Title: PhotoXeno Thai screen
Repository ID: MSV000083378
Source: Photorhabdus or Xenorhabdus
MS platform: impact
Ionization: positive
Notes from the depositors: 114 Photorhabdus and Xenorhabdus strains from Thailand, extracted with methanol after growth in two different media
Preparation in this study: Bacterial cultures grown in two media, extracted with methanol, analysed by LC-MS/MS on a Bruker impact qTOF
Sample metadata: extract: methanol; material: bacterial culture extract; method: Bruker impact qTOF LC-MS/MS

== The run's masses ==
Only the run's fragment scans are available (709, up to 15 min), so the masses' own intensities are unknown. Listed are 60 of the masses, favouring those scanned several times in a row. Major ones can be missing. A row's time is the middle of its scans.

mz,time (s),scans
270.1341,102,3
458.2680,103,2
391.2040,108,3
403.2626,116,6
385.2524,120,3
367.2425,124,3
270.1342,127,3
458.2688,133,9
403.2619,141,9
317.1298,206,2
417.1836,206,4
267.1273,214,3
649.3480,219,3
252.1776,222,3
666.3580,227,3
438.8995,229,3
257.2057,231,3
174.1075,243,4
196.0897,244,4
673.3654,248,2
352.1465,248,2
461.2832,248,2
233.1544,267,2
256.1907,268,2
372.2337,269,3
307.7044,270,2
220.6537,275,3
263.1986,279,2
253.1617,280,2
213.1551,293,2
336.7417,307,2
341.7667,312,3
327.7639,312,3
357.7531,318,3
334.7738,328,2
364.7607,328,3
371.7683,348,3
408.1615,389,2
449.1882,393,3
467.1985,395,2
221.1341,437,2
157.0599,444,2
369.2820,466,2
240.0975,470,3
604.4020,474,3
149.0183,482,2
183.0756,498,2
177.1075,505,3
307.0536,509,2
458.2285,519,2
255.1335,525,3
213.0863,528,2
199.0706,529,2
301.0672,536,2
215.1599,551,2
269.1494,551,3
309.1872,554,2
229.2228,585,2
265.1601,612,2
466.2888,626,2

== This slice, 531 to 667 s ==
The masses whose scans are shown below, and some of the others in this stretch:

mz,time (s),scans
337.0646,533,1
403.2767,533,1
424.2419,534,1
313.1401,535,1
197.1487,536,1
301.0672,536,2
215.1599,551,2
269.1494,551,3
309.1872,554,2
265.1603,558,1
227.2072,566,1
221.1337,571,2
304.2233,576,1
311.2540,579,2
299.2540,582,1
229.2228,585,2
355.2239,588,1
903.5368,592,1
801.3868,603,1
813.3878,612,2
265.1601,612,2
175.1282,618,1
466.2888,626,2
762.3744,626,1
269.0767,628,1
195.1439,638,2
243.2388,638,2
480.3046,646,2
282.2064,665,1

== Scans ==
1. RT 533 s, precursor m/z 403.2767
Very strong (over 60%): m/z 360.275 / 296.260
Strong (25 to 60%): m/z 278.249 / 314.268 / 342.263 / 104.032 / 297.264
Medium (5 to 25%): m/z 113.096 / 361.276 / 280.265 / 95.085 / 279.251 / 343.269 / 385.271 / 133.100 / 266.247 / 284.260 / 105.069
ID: Likely formula C20H38N2O6 ([M+H]+, ion C20H39N2O6+).
Assigned peaks:
  95.085 C7H11+
  104.032 C3H6NO3+
  105.069 C8H9+
  113.096 C7H13O+
  133.100 C10H13+
  266.247 C17H32NO+
  278.249 C18H32NO+
  280.265 C18H34NO+
  284.260 C17H34NO2+
  296.260 C18H34NO2+
  314.268 C18H36NO3+ loss of C2H3NO3
  342.263 C19H36NO4+ loss of CH3NO2
  360.275 C19H38NO5+ loss of HNCO
  385.271 C20H37N2O5+ loss of H2O

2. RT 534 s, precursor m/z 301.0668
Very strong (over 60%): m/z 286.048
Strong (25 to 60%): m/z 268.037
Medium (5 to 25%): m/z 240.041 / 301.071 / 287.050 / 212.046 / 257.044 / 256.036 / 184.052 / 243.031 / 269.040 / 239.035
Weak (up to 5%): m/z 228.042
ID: Best ion formula, uncertain: C16H13O6+. This scan alone may not settle the call.
Assigned peaks:
  257.044 C14H9O5+ loss of C2H4O
  301.071 C16H13O6+ (precursor)

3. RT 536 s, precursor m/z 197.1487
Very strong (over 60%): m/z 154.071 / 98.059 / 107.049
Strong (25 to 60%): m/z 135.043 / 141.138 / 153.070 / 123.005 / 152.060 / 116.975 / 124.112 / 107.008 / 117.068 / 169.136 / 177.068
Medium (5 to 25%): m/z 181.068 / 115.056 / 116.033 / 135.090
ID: Not annotated.

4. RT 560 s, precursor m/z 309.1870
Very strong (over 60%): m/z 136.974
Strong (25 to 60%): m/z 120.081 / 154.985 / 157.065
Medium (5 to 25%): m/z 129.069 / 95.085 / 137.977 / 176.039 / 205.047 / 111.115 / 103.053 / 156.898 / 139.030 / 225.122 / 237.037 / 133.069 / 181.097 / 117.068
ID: Fragments with one fitting formula: 111.115 C8H15+.

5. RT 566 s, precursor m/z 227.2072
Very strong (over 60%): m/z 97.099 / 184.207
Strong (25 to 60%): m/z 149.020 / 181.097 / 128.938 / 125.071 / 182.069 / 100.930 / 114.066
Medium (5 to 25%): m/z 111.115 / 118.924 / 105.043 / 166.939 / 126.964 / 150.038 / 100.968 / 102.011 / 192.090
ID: Fragments with one fitting formula: 111.115 C8H15+, 97.099 C7H13+.

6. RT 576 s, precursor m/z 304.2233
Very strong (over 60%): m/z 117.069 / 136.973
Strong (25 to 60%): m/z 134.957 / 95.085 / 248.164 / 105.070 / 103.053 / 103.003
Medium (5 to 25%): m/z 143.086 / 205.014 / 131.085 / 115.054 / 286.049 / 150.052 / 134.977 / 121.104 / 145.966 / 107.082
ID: Best ion formula, uncertain: C19H30NO2+. Some main peaks are unassigned, so the spectrum may be mixed.

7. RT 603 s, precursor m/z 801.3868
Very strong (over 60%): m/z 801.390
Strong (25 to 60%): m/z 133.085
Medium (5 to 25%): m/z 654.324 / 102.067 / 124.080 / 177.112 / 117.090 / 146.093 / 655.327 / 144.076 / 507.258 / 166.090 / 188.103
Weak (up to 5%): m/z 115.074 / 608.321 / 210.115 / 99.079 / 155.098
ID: Likely formula C44H54N6O7 ([M+Na]+, ion C44H54N6NaO7+). Another ion of the same compound would help confirm this.
Assigned peaks:
  99.079 C6H11O+
  102.067 C3H8N3O+
  115.074 C6H11O2+
  117.090 C6H13O2+
  801.390 C44H54N6NaO7+ (precursor)

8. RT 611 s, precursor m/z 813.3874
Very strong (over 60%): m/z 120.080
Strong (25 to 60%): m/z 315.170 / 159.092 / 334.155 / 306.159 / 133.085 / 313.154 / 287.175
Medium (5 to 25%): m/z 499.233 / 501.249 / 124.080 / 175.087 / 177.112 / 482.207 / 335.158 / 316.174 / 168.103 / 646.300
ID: Best ion formula, uncertain: C47H53N6O7+.
Assigned peaks:
  120.080 C8H10N+
  159.092 C10H11N2+
  175.087 C10H11N2O+
  306.159 C19H20N3O+

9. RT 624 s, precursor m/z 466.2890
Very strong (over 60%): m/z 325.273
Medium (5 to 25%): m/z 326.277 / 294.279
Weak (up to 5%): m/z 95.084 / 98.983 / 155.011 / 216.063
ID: Level 3: LPE 17:1 | C22H44NO7P | [M+H]+.
Assigned peaks:
  95.084 C7H11+
  98.983 H4O4P+
  294.279 C19H36NO+
  325.273 C20H37O3+

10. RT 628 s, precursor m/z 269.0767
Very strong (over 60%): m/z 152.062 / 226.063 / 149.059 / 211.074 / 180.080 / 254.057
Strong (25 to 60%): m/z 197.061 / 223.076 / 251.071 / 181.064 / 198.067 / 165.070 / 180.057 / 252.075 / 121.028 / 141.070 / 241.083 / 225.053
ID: Best ion formula, uncertain: C16H13O4+. This scan alone may not settle the call.
Assigned peaks:
  121.028 C7H5O2+
  141.070 C11H9+
  149.059 C9H9O2+
  165.070 C13H9+
  181.064 C13H9O+ loss of C3H4O3
  197.061 C13H9O2+ loss of C3H4O2
  211.074 C14H11O2+ loss of C2H2O2
  223.076 C15H11O2+ loss of CH2O2
  225.053 C14H9O3+ loss of C2H4O
  241.083 C15H13O3+ loss of CO
  251.071 C16H11O3+ loss of H2O

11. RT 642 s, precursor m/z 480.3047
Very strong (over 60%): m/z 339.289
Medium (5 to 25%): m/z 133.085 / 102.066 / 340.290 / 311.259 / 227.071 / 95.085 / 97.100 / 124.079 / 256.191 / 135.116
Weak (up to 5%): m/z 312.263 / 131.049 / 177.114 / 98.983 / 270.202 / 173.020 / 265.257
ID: Fragments are those of a lysophosphatidylethanolamine. Mass fits LPE 18:1, C23H46NO7P, as [M+H]+.
Assigned peaks:
  95.085 C7H11+
  97.100 C7H13+
  98.983 H4O4P+
  131.049 C9H7O+
  133.085 C6H13O3+
  135.116 C10H15+
  256.191 C14H26NO3+
  270.202 C15H28NO3+
  339.289 C21H39O3+

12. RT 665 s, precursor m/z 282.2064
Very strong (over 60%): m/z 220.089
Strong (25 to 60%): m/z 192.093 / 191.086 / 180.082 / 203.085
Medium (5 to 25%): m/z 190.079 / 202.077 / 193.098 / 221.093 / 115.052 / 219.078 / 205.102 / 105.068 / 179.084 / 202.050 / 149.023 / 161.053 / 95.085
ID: Reads as calcium adduct ion (CaC15H32NO+).

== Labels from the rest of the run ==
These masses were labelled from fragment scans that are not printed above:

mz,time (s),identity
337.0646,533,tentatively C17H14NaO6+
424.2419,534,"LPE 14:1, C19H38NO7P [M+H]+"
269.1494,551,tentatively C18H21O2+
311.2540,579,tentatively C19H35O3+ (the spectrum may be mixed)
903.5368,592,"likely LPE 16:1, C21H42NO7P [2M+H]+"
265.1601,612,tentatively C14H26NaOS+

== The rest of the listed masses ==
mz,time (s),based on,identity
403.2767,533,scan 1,probably C20H38N2O6 [M+H]+
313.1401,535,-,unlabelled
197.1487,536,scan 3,unlabelled
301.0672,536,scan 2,tentatively C16H13O6+
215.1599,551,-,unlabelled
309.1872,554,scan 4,unlabelled
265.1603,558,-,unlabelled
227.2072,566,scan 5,unlabelled
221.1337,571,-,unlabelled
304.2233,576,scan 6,tentatively C19H30NO2+ (the spectrum may be mixed)
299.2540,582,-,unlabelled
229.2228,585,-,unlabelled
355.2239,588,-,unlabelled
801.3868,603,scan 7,probably C44H54N6O7 [M+Na]+
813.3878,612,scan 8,tentatively C47H53N6O7+
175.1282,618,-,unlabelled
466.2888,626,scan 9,"LPE 17:1, C22H44NO7P [M+H]+"
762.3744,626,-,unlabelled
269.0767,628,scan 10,tentatively C16H13O4+
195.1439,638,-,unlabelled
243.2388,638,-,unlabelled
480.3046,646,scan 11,"LPE 18:1, C23H46NO7P [M+H]+"
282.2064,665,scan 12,probably a calcium adduct ion